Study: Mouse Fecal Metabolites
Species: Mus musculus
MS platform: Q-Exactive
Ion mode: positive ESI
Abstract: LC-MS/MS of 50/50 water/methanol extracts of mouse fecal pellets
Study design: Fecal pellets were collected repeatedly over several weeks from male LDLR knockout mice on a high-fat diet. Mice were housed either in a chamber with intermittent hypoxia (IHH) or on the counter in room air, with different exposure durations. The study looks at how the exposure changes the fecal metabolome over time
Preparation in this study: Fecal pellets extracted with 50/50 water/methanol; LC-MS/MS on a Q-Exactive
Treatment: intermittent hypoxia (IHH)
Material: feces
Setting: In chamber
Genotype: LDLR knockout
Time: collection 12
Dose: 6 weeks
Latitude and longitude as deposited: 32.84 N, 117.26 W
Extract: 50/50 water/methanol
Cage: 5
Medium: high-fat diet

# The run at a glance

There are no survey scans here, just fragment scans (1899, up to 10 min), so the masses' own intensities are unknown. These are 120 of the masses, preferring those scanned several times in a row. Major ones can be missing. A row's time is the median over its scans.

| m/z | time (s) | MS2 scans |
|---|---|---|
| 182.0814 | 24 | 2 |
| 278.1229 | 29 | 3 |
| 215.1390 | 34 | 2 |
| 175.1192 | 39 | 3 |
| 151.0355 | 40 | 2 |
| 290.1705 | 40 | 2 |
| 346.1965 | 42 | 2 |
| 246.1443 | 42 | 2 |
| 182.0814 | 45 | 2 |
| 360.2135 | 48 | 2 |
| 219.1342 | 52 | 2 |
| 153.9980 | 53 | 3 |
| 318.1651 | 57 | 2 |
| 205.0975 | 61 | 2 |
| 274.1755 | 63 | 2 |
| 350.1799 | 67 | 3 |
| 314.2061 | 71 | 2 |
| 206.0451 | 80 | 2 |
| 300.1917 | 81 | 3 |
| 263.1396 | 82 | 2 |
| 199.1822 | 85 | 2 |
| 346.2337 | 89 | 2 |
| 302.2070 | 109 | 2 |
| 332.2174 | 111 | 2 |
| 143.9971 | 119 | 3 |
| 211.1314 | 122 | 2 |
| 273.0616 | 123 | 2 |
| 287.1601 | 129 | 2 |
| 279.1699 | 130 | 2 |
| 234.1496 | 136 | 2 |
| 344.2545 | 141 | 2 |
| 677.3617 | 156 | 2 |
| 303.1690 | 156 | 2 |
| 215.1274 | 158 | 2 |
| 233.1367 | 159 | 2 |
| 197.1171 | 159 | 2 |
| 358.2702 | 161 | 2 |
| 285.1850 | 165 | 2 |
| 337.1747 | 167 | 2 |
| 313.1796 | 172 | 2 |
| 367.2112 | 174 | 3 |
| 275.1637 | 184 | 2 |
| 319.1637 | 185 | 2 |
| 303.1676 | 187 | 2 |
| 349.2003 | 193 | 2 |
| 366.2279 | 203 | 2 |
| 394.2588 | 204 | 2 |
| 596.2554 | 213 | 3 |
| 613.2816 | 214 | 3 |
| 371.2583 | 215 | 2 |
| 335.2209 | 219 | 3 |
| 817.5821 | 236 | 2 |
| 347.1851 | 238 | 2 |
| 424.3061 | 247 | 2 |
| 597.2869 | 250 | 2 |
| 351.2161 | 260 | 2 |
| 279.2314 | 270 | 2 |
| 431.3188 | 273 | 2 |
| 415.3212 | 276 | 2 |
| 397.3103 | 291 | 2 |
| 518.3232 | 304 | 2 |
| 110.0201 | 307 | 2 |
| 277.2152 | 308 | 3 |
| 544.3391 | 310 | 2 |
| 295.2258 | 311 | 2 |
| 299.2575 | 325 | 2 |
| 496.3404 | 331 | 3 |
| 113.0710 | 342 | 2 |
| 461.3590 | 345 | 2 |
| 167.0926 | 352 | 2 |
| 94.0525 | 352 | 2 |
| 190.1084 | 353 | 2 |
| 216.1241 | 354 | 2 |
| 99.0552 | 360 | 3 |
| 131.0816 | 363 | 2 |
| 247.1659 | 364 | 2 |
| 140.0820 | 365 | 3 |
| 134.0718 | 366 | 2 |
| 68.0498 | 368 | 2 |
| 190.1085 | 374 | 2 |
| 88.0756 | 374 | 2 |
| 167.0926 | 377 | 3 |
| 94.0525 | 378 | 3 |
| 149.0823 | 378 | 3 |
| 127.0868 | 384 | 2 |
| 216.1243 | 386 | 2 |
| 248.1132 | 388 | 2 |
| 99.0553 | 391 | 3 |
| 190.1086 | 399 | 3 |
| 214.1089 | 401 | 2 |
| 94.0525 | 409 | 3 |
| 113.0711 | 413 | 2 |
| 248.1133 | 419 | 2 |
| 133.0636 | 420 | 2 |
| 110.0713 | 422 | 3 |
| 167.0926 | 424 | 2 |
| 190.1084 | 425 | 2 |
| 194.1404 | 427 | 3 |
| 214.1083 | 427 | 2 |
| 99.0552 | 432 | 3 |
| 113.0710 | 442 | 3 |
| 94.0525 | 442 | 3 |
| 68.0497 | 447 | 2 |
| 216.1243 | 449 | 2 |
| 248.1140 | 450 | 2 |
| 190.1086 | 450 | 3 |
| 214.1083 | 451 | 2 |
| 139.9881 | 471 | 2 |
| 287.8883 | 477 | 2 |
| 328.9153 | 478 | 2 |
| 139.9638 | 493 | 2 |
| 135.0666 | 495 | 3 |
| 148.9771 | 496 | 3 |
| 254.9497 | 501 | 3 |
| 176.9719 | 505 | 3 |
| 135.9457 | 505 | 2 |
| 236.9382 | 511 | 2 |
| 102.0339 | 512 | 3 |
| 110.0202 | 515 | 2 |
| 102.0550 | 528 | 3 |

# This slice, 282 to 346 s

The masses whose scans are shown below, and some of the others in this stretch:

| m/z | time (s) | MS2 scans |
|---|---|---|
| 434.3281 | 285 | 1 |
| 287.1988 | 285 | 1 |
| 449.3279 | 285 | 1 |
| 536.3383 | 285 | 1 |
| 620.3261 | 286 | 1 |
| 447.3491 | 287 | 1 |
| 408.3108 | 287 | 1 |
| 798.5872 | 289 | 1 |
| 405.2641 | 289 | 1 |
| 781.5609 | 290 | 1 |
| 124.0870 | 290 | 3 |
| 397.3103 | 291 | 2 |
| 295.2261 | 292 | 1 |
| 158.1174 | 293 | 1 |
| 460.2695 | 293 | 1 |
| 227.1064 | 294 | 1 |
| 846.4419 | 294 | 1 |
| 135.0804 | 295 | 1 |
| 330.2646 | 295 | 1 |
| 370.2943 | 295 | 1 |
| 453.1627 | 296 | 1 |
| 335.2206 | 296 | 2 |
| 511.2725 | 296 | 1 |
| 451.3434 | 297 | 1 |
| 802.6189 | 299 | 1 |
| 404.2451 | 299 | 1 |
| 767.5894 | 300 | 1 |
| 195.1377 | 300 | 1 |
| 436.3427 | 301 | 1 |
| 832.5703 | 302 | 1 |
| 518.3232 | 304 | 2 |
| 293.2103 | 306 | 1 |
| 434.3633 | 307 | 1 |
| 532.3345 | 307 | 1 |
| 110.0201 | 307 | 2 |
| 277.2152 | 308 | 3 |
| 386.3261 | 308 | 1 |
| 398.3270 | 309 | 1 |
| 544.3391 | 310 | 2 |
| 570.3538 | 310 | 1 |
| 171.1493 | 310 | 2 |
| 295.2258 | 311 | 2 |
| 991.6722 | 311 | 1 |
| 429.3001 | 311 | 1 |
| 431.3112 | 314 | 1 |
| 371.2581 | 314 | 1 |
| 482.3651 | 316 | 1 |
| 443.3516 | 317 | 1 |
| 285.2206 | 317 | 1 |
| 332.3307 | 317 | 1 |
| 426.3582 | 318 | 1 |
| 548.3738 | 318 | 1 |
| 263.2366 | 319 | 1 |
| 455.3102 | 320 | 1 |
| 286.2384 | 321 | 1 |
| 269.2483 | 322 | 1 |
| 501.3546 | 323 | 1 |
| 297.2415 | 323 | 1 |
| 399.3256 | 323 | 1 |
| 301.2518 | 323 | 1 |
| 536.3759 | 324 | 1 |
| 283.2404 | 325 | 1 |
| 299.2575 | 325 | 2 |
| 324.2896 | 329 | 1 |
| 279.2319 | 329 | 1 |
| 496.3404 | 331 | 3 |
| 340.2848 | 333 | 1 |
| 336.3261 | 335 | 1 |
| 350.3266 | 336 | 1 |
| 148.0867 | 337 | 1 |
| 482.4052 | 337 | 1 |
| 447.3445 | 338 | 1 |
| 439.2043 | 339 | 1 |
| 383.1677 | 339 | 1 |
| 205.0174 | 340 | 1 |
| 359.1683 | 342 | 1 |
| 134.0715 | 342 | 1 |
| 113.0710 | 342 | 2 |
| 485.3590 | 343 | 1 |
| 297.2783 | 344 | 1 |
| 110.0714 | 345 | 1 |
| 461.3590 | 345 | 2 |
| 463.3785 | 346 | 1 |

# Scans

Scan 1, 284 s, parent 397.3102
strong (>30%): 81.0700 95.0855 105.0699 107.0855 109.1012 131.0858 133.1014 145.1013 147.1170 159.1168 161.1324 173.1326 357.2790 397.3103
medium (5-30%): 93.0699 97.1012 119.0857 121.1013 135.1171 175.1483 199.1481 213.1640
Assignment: Ion formula C27H41O2+; adduct and structure open. Class: Steroids and steroid derivatives.
Assigned peaks:
  397.3103 C27H41O2+ precursor
  357.2790 C24H37O2+ (C3H4 lost)
  213.1640 C16H21+
  199.1481 C15H19+
  175.1483 C13H19+
  173.1326 C13H17+
  161.1324 C12H17+
  159.1168 C12H15+
  147.1170 C11H15+
  145.1013 C11H13+
  135.1171 C10H15+
  133.1014 C10H13+
  131.0858 C10H11+
  121.1013 C9H13+
  119.0857 C9H11+
  109.1012 C8H13+
  107.0855 C8H11+
  105.0699 C8H9+
  97.1012 C7H13+
  95.0855 C7H11+
  93.0699 C7H9+
  81.0700 C6H9+
Structure candidates, most likely first:
  22% 3beta,7alpha-Dihydroxy-5-cholestenoate, CC(CCCC(C)C1CCC2C3C(O)C=C4CC(O)CCC4(C)C3CCC12C)C(=O)O as [M+H-2H2O]+
  4% CC(CCCC(C)C1CCC2C3C=CC4=CC(O)CCC4(C)C3CCC12C)C(=O)O as [M+H-H2O]+
  4% 3beta,4beta-dihydroxycholest-5-en-26-oate, CC(CCCC(C)C1CCC2C3CC=C4C(O)C(O)CCC4(C)C3CCC12C)C(=O)O as [M+H-2H2O]+
  70% none of these

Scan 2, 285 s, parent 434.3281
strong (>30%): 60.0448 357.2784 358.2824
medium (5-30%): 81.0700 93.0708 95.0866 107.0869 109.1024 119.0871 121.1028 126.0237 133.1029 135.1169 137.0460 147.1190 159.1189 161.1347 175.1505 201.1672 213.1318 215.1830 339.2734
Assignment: Ion formula C26H44NO4+; adduct and structure open. A better scan would help confirm this.
Assigned peaks:
  357.2784 C24H37O2+ (C2H7NO2 lost)
  135.1169 C10H15+
  109.1024 C8H13+
  95.0866 C7H11+
  93.0708 C7H9+
  81.0700 C6H9+

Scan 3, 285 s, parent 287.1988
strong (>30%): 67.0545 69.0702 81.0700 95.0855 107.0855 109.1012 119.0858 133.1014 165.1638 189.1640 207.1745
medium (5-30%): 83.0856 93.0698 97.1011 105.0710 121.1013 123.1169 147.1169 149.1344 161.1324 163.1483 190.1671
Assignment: Best ion formula, uncertain: C19H27O2+. A better scan would help confirm this.
Assigned peaks:
  207.1745 C14H23O+ (C5H4O lost)
  189.1640 C14H21+ (C5H6O2 lost)
  165.1638 C12H21+
  163.1483 C12H19+
  161.1324 C12H17+
  147.1169 C11H15+
  133.1014 C10H13+
  123.1169 C9H15+
  121.1013 C9H13+
  119.0858 C9H11+
  109.1012 C8H13+
  107.0855 C8H11+
  105.0710 C8H9+
  97.1011 C7H13+
  95.0855 C7H11+
  93.0698 C7H9+
  83.0856 C6H11+
  81.0700 C6H9+
  69.0702 C5H9+
  67.0545 C5H7+

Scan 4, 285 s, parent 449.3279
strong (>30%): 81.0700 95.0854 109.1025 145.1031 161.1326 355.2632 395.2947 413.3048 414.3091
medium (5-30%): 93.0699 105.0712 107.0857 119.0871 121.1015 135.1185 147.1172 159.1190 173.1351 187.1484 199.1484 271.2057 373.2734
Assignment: Ion formula C27H45O5+; adduct and structure open. Class: Steroids and steroid derivatives.
Assigned peaks:
  413.3048 C27H41O3+ (2 H2O lost)
  395.2947 C27H39O2+ (3 H2O lost)
  373.2734 C24H37O3+ (C3H8O2 lost)
  355.2632 C24H35O2+
  271.2057 C19H27O+
  199.1484 C15H19+
  187.1484 C14H19+
  161.1326 C12H17+
  147.1172 C11H15+
  121.1015 C9H13+
  107.0857 C8H11+
  95.0854 C7H11+
  93.0699 C7H9+
  81.0700 C6H9+

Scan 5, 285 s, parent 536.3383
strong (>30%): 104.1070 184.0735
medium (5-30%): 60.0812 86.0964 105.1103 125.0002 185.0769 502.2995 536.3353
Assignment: A weak lead: LPC 18:2;O, C26H50NO8P, [M+H]+.
Assigned peaks:
  536.3353 C26H51NO8P+ precursor
  184.0735 C5H15NO4P+
  125.0002 C2H6O4P+
  104.1070 C5H14NO+
  86.0964 C5H12N+
  60.0812 C3H10N+

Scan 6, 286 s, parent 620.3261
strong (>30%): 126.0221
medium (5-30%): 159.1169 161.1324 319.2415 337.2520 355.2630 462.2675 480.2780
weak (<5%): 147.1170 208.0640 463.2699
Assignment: Likely formula C33H49NO8S ([M+H]+, ion C33H50NO8S+). Class: Steroids and steroid derivatives.
Assigned peaks:
  462.2675 C26H40NO4S+
  355.2630 C24H35O2+
  337.2520 C24H33O+
  319.2415 C24H31+
  208.0640 C7H14NO4S+
  161.1324 C12H17+
  159.1169 C12H15+
  147.1170 C11H15+
  126.0221 C2H8NO3S+

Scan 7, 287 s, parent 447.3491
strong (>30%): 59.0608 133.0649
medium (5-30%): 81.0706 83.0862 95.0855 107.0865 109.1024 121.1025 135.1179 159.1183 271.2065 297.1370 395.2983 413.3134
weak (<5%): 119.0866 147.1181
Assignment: Best ion formula, uncertain: C28H47O4+. A better scan would help confirm this. Some main peaks are unassigned, so the spectrum may be mixed.

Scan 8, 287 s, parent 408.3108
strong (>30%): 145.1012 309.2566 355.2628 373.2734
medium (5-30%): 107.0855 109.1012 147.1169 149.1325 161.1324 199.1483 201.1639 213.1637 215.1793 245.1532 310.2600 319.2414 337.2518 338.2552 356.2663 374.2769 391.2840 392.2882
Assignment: Formula C24H38O4, ion [M+NH4]+. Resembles 12-Ketolithocholic acid (CC(CCC(=O)O)C1CCC2C3CCC4CC(O)CCC4(C)C3CC(=O)C12C) but not peak for peak; possibly an isomer.
Assigned peaks:
  391.2840 C24H39O4+ (NH3 lost)
  373.2734 C24H37O3+ (H2O + NH3 lost)
  355.2628 C24H35O2+ (2 H2O + NH3 lost)
  337.2518 C24H33O+
  309.2566 C23H33+
  215.1793 C16H23+
  213.1637 C16H21+
  201.1639 C15H21+
  199.1483 C15H19+
  161.1324 C12H17+
  149.1325 C11H17+
  147.1169 C11H15+
  145.1012 C11H13+
  109.1012 C8H13+
  107.0855 C8H11+

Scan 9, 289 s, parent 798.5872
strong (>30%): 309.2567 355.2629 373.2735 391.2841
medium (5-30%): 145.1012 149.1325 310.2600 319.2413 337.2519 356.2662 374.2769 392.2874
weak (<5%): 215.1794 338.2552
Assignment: Comes out with scan 8, and the two masses fit one molecule, C24H38O4, as [M+NH4]+ there and [2M+NH4]+ here. So this ion is probably C48H80NO8+.
Assigned peaks:
  391.2841 C24H39O4+
  373.2735 C24H37O3+
  355.2629 C24H35O2+
  337.2519 C24H33O+
  319.2413 C24H31+
  309.2567 C23H33+
  215.1794 C16H23+
  149.1325 C11H17+
  145.1012 C11H13+

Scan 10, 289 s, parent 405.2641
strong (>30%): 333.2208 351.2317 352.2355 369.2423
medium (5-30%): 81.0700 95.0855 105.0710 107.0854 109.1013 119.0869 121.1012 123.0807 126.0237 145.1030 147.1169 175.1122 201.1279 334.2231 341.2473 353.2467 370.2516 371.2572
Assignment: Likely formula C24H36O5 ([M+H]+, ion C24H37O5+). Class: Steroids and steroid derivatives.
Assigned peaks:
  370.2516 C24H34O3+•
  369.2423 C24H33O3+ (2 H2O lost)
  351.2317 C24H31O2+ (3 H2O lost)
  341.2473 C23H33O2+ (CH2O2 + H2O lost)
  333.2208 C24H29O+
  201.1279 C14H17O+
  175.1122 C12H15O+
  147.1169 C11H15+
  123.0807 C8H11O+
  121.1012 C9H13+
  109.1013 C8H13+
  107.0854 C8H11+
  105.0710 C8H9+
  95.0855 C7H11+
  81.0700 C6H9+
Structure candidates for C24H36O5 [M+H]+, most likely first:
  7% 6,7-diketolithocholic acid, CC(CCC(=O)O)C1CCC2C3C(=O)C(=O)C4CC(O)CCC4(C)C3CCC12C
  4% 2beta,3beta-Dihydroxy-6-oxo-5alpha-chol-7-en-24-oic acid, CC(CCC(=O)O)C1CCC2C3=CC(=O)C4CC(O)C(O)CC4(C)C3CCC21C
  89% none of these

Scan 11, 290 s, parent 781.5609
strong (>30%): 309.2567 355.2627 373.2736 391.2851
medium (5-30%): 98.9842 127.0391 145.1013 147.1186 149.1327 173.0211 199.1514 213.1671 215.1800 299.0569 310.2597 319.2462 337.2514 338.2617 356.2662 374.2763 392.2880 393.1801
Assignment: Comes out with scan 8, and the two masses fit one molecule, C24H38O4, as [M+NH4]+ there and [2M+H]+ here. That would make the ion C48H77O8+.
Assigned peaks:
  391.2851 C24H39O4+
  373.2736 C24H37O3+
  355.2627 C24H35O2+
  337.2514 C24H33O+
  319.2462 C17H35O5+
  309.2567 C23H33+
  299.0569 C16H11O6+
  215.1800 C16H23+
  149.1327 C11H17+
  145.1013 C11H13+
  127.0391 C6H7O3+

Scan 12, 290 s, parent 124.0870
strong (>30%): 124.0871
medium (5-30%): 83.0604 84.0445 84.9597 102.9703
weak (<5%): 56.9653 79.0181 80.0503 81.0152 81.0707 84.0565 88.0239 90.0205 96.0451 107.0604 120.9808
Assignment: Best ion formula, uncertain: C6H10N3+. This spectrum alone may not be enough to confirm it.

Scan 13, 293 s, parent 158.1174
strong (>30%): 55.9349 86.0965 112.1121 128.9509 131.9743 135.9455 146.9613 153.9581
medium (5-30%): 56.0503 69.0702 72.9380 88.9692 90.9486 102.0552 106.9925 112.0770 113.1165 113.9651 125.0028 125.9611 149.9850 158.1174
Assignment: Likely formula C8H15NO2 ([M+H]+, ion C8H16NO2+). Some main peaks are unassigned, so the spectrum may be mixed.

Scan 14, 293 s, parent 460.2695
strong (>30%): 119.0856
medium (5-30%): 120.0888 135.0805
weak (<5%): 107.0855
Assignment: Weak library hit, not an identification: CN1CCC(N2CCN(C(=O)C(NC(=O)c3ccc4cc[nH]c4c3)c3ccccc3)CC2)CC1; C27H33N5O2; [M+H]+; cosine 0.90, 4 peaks. Fragments with one fitting formula: 119.0856 C9H11+.

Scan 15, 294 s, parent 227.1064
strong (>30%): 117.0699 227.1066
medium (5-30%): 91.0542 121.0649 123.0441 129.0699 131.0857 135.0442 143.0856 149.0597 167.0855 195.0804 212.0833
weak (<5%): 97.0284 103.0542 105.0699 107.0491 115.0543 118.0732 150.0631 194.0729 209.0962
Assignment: [M+H]+ of C15H14O2; best candidate, uncertain: Pinosylvin methyl ether, COc1cc(O)cc(C=Cc2ccccc2)c1.
Assigned peaks:
  227.1066 C15H15O2+ precursor
  212.0833 C14H12O2+•
  209.0962 C15H13O+ (H2O lost)
  195.0804 C14H11O+ (CH4O lost)
  194.0729 C14H10O+•
  167.0855 C13H11+ (C2H4O2 lost)
  149.0597 C9H9O2+ (C6H6 lost)
  143.0856 C11H11+ (C4H4O2 lost)
  135.0442 C8H7O2+ (C7H8 lost)
  131.0857 C10H11+ (C5H4O2 lost)
  129.0699 C10H9+ (C5H6O2 lost)
  123.0441 C7H7O2+
  121.0649 C8H9O+
  117.0699 C9H9+
  115.0543 C9H7+
  107.0491 C7H7O+
  105.0699 C8H9+
  103.0542 C8H7+
  97.0284 C5H5O2+
  91.0542 C7H7+
Structure candidates for C15H14O2 [M+H]+, most likely first:
  65% Pinosylvin methyl ether, COc1cc(O)cc(C=Cc2ccccc2)c1
  4% C=C1C(OC)=CC(=O)C1C=Cc1ccccc1
  3% 5-methoxy-2-[(E)-2-phenylethenyl]phenol, COc1ccc(C=Cc2ccccc2)c(O)c1
  28% none of these

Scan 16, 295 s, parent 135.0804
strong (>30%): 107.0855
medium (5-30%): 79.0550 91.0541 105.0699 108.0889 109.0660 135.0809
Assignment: Ion formula C9H11O+; adduct and structure open. Class: Benzene and substituted derivatives. Possibly formed in the source.
Assigned peaks:
  135.0809 C9H11O+ precursor
  109.0660 C7H9O+ (C2H2 lost)
  107.0855 C8H11+ (CO lost)
  105.0699 C8H9+ (CH2O lost)
  91.0541 C7H7+ (C2H4O lost)
  79.0550 C6H7+ (C3H4O lost)

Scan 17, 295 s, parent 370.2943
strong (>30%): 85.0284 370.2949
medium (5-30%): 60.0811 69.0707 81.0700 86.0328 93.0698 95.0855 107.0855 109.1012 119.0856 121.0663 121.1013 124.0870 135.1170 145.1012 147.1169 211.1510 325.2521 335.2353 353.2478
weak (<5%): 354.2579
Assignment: Ion formula C21H40NO4+; adduct and structure open. Class: Fatty Acyls.
Assigned peaks:
  370.2949 C21H40NO4+ precursor
  147.1169 C11H15+
  145.1012 C11H13+
  135.1170 C10H15+
  121.1013 C9H13+
  119.0856 C9H11+
  109.1012 C8H13+
  107.0855 C8H11+
  95.0855 C7H11+
  93.0698 C7H9+
  85.0284 C4H5O2+
  81.0700 C6H9+
  69.0707 C5H9+
  60.0811 C3H10N+

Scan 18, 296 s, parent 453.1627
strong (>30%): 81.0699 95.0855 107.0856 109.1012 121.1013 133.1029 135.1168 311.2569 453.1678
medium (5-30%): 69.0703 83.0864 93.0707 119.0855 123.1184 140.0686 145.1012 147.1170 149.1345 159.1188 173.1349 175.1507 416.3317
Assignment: Fragments with one fitting formula: 147.1170 C11H15+, 145.1012 C11H13+, 135.1168 C10H15+, 121.1013 C9H13+, 119.0855 C9H11+, 109.1012 C8H13+, 107.0856 C8H11+, 95.0855 C7H11+, 93.0707 C7H9+, 83.0864 C6H11+, 81.0699 C6H9+, 69.0703 C5H9+.

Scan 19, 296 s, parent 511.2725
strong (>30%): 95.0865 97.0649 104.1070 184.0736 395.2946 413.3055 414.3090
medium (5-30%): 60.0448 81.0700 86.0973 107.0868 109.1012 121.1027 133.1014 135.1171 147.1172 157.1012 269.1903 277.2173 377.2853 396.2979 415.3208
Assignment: Fragments with one fitting formula: 157.1012 C12H13+, 147.1172 C11H15+, 135.1171 C10H15+, 133.1014 C10H13+, 109.1012 C8H13+, 107.0868 C8H11+, 104.1070 C5H14NO+, 95.0865 C7H11+, 86.0973 C5H12N+, 81.0700 C6H9+, 60.0448 C2H6NO+. Possible markers: 104.1070 (choline).

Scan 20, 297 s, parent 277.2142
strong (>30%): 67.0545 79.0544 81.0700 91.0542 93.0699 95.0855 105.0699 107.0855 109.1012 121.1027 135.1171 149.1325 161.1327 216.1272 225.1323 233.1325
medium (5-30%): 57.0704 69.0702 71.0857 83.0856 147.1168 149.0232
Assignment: Fragments with one fitting formula: 149.1325 C11H17+, 147.1168 C11H15+, 109.1012 C8H13+, 107.0855 C8H11+, 105.0699 C8H9+, 95.0855 C7H11+, 93.0699 C7H9+, 91.0542 C7H7+, 83.0856 C6H11+, 81.0700 C6H9+, 71.0857 C5H11+, 69.0702 C5H9+, 67.0545 C5H7+, 57.0704 C4H9+. Possible markers: 91.0542 (benzyl or tropylium).

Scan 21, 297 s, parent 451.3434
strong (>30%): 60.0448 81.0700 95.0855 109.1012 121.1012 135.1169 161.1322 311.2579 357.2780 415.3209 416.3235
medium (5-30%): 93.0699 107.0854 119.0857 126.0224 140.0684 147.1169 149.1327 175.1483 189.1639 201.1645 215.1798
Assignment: Ion formula C27H47O5+; adduct and structure open. Another ion of the same compound would help confirm this.
Assigned peaks:
  415.3209 C27H43O3+ (2 H2O lost)
  357.2780 C24H37O2+
  311.2579 C19H35O3+
  215.1798 C16H23+
  201.1645 C15H21+
  189.1639 C14H21+
  175.1483 C13H19+
  161.1322 C12H17+
  149.1327 C11H17+
  147.1169 C11H15+
  135.1169 C10H15+
  121.1012 C9H13+
  119.0857 C9H11+
  109.1012 C8H13+
  107.0854 C8H11+
  95.0855 C7H11+
  93.0699 C7H9+
  81.0700 C6H9+

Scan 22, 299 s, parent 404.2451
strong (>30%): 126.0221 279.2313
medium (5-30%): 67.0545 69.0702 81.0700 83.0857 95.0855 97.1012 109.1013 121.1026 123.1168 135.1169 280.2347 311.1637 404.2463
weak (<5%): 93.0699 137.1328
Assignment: Best ion formula, uncertain: C20H38NO5S+.
Assigned peaks:
  404.2463 C20H38NO5S+ precursor
  279.2313 C18H31O2+
  137.1328 C10H17+
  135.1169 C10H15+
  126.0221 C2H8NO3S+
  123.1168 C9H15+
  109.1013 C8H13+
  97.1012 C7H13+
  95.0855 C7H11+
  93.0699 C7H9+
  83.0857 C6H11+
  81.0700 C6H9+
  69.0702 C5H9+
  67.0545 C5H7+

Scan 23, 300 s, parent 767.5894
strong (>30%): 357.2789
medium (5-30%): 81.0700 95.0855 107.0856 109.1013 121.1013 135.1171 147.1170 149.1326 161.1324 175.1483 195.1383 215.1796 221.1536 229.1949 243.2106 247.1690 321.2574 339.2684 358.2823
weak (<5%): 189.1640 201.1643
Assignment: [M+H]+ of C48H78O7; a weak lead is CC(CCC(=O)OC1CCC2(C)C(CCC3C2CC(O)C2(C)C(C(C)CCC(=O)O)CCC32)C1)C1CCC2C3CCC4CC(O)CCC4(C)C3CC(O)C12C or something close to it. Class: Steroids and steroid derivatives.
Assigned peaks:
  357.2789 C24H37O2+
  339.2684 C24H35O+
  321.2574 C24H33+
  247.1690 C16H23O2+
  243.2106 C18H27+
  229.1949 C17H25+
  221.1536 C14H21O2+
  215.1796 C16H23+
  201.1643 C15H21+
  195.1383 C12H19O2+
  189.1640 C14H21+
  175.1483 C13H19+
  161.1324 C12H17+
  149.1326 C11H17+
  147.1170 C11H15+
  135.1171 C10H15+
  121.1013 C9H13+
  109.1013 C8H13+
  107.0856 C8H11+
  95.0855 C7H11+
  81.0700 C6H9+

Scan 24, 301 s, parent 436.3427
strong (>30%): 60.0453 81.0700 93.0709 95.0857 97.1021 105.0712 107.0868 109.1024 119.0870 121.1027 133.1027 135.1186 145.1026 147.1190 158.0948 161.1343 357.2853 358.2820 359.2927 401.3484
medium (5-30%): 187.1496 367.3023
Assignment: Best ion formula, uncertain: C26H46NO4+.
Assigned peaks:
  359.2927 C24H39O2+ (C2H7NO2 lost)
  187.1496 C14H19+
  109.1024 C8H13+
  107.0868 C8H11+
  97.1021 C7H13+
  95.0857 C7H11+
  93.0709 C7H9+
  81.0700 C6H9+
  60.0453 C2H6NO+

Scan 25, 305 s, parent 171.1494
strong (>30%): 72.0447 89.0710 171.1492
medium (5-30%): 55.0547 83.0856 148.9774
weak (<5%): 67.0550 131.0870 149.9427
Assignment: Likely formula C9H18N2O ([M+H]+, ion C9H19N2O+).
Assigned peaks:
  171.1492 C9H19N2O+ precursor
  89.0710 C3H9N2O+ (C6H10 lost)
  83.0856 C6H11+ (C3H8N2O lost)
  72.0447 C3H6NO+ (C6H13N lost)
  67.0550 C5H7+
  55.0547 C4H7+
Structure candidates for C9H18N2O [M+H]+, most likely first:
  16% 3-Cyclohexyl-1,1-dimethylurea, CN(C)C(=O)NC1CCCCC1
  84% none of these

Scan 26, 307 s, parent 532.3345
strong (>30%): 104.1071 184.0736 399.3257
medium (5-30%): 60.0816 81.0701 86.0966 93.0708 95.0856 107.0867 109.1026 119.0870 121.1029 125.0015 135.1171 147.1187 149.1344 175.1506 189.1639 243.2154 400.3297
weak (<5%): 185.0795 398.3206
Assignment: Fragments with one fitting formula: 135.1171 C10H15+, 107.0867 C8H11+, 104.1071 C5H14NO+, 95.0856 C7H11+, 93.0708 C7H9+, 86.0966 C5H12N+, 81.0701 C6H9+, 60.0816 C3H10N+. Possible markers: 104.1071 (choline).

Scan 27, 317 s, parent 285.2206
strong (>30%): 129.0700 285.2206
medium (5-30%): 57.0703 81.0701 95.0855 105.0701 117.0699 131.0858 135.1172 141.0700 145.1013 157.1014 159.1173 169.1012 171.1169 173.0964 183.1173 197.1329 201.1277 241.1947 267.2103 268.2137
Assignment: Ion formula C20H29O+; adduct and structure open.
Assigned peaks:
  285.2206 C20H29O+ precursor
  267.2103 C20H27+ (H2O lost)
  241.1947 C18H25+ (C2H4O lost)
  201.1277 C14H17O+ (C6H12 lost)
  197.1329 C15H17+ (C5H12O lost)
  183.1173 C14H15+
  173.0964 C12H13O+
  171.1169 C13H15+
  169.1012 C13H13+
  159.1173 C12H15+
  157.1014 C12H13+
  145.1013 C11H13+
  141.0700 C11H9+
  135.1172 C10H15+
  131.0858 C10H11+
  129.0700 C10H9+
  117.0699 C9H9+
  105.0701 C8H9+
  95.0855 C7H11+
  81.0701 C6H9+
  57.0703 C4H9+

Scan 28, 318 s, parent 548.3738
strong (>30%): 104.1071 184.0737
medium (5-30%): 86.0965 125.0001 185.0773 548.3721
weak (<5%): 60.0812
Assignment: Level 3: LPC 20:2 | C28H54NO7P | [M+H]+.
Assigned peaks:
  548.3721 C28H55NO7P+ precursor
  184.0737 C5H15NO4P+
  125.0001 C2H6O4P+
  104.1071 C5H14NO+
  86.0965 C5H12N+
  60.0812 C3H10N+

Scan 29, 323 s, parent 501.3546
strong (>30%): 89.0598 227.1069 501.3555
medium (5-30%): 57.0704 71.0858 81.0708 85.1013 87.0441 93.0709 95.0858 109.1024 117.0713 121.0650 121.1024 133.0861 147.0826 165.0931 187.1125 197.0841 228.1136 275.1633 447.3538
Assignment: Likely formula C29H50O5 ([M+Na]+, ion C29H50NaO5+). Class: Prenol lipids. Another ion of the same compound would help confirm this.
Assigned peaks:
  501.3555 C29H50NaO5+ precursor
  227.1069 C15H15O2+
  187.1125 C13H15O+
  121.1024 C9H13+
  121.0650 C8H9O+
  109.1024 C8H13+
  95.0858 C7H11+
  93.0709 C7H9+
  87.0441 C4H7O2+
  85.1013 C6H13+
  81.0708 C6H9+
  71.0858 C5H11+
  57.0704 C4H9+

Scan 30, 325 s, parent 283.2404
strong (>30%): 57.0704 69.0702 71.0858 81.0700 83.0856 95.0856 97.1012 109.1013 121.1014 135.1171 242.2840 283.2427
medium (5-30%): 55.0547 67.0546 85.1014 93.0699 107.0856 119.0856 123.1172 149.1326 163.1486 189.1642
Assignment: Ion formula C21H31+; adduct and structure open. Another ion of the same compound would help confirm this.
Assigned peaks:
  283.2427 C21H31+ precursor
  189.1642 C14H21+ (C7H10 lost)
  163.1486 C12H19+
  149.1326 C11H17+
  135.1171 C10H15+
  123.1172 C9H15+
  121.1014 C9H13+
  119.0856 C9H11+
  109.1013 C8H13+
  107.0856 C8H11+
  97.1012 C7H13+
  95.0856 C7H11+
  93.0699 C7H9+
  85.1014 C6H13+
  83.0856 C6H11+
  81.0700 C6H9+
  71.0858 C5H11+
  69.0702 C5H9+
  67.0546 C5H7+
  57.0704 C4H9+
  55.0547 C4H7+

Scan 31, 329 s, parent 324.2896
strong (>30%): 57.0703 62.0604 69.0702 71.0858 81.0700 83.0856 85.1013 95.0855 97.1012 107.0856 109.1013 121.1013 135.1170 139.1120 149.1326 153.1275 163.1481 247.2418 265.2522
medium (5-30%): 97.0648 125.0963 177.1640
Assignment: Level 3: NAE 18:2 | C20H37NO2 | [M+H]+.
Assigned peaks:
  265.2522 C18H33O+ (C2H5NO lost)
  247.2418 C18H31+ (C2H7NO2 lost)
  177.1640 C13H21+
  163.1481 C12H19+
  153.1275 C10H17O+
  149.1326 C11H17+
  139.1120 C9H15O+
  135.1170 C10H15+
  125.0963 C8H13O+
  121.1013 C9H13+
  109.1013 C8H13+
  107.0856 C8H11+
  97.1012 C7H13+
  97.0648 C6H9O+
  95.0855 C7H11+
  85.1013 C6H13+
  83.0856 C6H11+
  81.0700 C6H9+
  71.0858 C5H11+
  69.0702 C5H9+
  62.0604 C2H8NO+
  57.0703 C4H9+

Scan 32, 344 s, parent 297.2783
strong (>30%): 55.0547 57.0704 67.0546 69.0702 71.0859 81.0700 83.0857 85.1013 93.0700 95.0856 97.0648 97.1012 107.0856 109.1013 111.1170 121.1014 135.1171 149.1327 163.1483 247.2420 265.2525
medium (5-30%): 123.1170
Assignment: Ion formula C19H37O2+; adduct and structure open.
Assigned peaks:
  265.2525 C18H33O+ (CH4O lost)
  247.2420 C18H31+
  163.1483 C12H19+
  149.1327 C11H17+
  135.1171 C10H15+
  123.1170 C9H15+
  121.1014 C9H13+
  111.1170 C8H15+
  109.1013 C8H13+
  107.0856 C8H11+
  97.1012 C7H13+
  97.0648 C6H9O+
  95.0856 C7H11+
  93.0700 C7H9+
  85.1013 C6H13+
  83.0857 C6H11+
  81.0700 C6H9+
  71.0859 C5H11+
  69.0702 C5H9+
  67.0546 C5H7+
  57.0704 C4H9+
  55.0547 C4H7+

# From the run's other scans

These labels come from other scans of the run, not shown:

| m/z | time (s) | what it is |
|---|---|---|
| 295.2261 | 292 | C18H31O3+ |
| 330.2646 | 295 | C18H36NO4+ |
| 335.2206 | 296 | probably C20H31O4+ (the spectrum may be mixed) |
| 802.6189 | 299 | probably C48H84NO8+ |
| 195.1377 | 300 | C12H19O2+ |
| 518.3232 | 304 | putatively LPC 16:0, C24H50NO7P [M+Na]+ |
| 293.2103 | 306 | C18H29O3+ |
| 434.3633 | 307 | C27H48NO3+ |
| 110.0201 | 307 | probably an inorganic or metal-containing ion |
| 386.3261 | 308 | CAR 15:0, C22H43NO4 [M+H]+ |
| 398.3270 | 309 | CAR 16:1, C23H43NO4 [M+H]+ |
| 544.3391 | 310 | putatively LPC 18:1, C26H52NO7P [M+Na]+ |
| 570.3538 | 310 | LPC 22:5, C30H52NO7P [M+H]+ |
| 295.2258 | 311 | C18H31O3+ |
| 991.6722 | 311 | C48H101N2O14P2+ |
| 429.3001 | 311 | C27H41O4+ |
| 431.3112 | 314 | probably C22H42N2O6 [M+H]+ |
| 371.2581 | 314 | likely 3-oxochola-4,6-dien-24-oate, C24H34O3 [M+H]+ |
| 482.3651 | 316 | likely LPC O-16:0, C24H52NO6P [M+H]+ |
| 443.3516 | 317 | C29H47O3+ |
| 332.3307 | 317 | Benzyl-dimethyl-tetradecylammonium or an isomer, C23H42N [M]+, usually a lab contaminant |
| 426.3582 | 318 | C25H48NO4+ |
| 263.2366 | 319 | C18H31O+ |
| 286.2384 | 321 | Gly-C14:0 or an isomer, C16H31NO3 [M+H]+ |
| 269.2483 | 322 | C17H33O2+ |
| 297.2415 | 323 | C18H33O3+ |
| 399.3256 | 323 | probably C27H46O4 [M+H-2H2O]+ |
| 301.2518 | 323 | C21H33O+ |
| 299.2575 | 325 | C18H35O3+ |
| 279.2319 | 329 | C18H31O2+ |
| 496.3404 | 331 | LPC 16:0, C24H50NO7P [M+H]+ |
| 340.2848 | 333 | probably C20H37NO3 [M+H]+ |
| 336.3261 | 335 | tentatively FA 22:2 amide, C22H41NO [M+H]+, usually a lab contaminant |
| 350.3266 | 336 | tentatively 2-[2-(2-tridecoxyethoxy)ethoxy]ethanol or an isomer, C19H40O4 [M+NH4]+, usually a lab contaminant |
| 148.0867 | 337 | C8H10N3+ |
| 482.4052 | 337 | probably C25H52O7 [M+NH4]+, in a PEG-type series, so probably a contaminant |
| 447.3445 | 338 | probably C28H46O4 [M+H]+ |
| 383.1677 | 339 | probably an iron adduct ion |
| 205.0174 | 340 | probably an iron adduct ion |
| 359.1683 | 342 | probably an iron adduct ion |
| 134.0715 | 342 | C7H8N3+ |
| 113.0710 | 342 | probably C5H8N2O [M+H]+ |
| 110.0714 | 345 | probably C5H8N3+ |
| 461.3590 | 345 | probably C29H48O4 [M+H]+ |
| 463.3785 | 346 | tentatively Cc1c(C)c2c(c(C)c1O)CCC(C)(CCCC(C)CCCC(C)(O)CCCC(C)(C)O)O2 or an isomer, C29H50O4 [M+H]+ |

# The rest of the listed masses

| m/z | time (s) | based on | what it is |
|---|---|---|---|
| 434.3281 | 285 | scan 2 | probably C26H44NO4+ |
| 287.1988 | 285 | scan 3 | tentatively C19H27O2+ |
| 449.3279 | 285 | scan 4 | C27H45O5+ |
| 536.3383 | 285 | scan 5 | tentatively LPC 18:2;O, C26H50NO8P [M+H]+ |
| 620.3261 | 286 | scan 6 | probably C33H49NO8S [M+H]+ |
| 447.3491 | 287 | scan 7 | tentatively C28H47O4+ (the spectrum may be mixed) |
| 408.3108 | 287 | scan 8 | tentatively 12-Ketolithocholic acid or an isomer, C24H38O4 [M+NH4]+ |
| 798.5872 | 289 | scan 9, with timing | probably [2M+NH4]+ of the molecule that gives 408.3108 (tentatively 12-Ketolithocholic acid or an isomer) |
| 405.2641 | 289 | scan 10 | probably C24H36O5 [M+H]+ |
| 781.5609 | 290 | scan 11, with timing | probably [2M+H]+ of the molecule that gives 408.3108 (tentatively 12-Ketolithocholic acid or an isomer) |
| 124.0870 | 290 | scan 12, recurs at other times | tentatively C6H10N3+ (perhaps background, or a peak's tail) |
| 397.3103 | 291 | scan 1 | C27H41O2+ |
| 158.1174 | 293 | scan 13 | probably C8H15NO2 [M+H]+ (the spectrum may be mixed) |
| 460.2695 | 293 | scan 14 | unknown |
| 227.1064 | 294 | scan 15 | tentatively Pinosylvin methyl ether, C15H14O2 [M+H]+ |
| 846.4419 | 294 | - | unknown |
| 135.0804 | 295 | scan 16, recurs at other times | C9H11O+ (perhaps background, or a peak's tail) |
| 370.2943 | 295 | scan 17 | C21H40NO4+ |
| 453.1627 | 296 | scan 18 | unknown |
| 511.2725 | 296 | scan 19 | unknown |
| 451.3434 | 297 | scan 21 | probably C27H47O5+ |
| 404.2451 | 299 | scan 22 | tentatively C20H38NO5S+ |
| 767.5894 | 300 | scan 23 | tentatively CC(CCC(=O)OC1CCC2(C)C(CCC3C2CC(O)C2(C)C(C(C)CCC(=O)O)CCC32)C1)C1CCC2C3CCC4CC(O)CCC4(C)C3CC(O)C12C or an isomer, C48H78O7 [M+H]+ |
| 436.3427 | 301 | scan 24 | tentatively C26H46NO4+ |
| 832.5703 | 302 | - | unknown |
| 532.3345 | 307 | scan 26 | unknown |
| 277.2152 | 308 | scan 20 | unknown |
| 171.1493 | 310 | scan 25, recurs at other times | probably C9H18N2O [M+H]+ (perhaps background, or a peak's tail) |
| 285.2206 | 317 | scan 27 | C20H29O+ |
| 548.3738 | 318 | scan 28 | LPC 20:2, C28H54NO7P [M+H]+ |
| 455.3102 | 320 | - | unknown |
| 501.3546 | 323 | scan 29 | probably C29H50O5 [M+Na]+ |
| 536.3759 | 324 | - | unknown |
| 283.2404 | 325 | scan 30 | probably C21H31+ |
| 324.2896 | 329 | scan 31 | NAE 18:2, C20H37NO2 [M+H]+ |
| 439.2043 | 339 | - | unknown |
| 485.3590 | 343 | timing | probably [M+Na]+ of the molecule that gives 463.3785 (C29H50O4) |
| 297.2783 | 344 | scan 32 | C19H37O2+ |

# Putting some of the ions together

- At 287 s, 3 masses probably come from one molecule, tentatively 12-Ketolithocholic acid or an isomer (C24H38O4): 408.3108 [M+NH4]+, 781.5609 [2M+H]+ and 798.5872 [2M+NH4]+.
- At 346 s, 2 masses probably come from one molecule, tentatively Cc1c(C)c2c(c(C)c1O)CCC(C)(CCCC(C)CCCC(C)(O)CCCC(C)(C)O)O2 or an isomer (C29H50O4): 463.3785 [M+H]+ and 485.3590 [M+Na]+.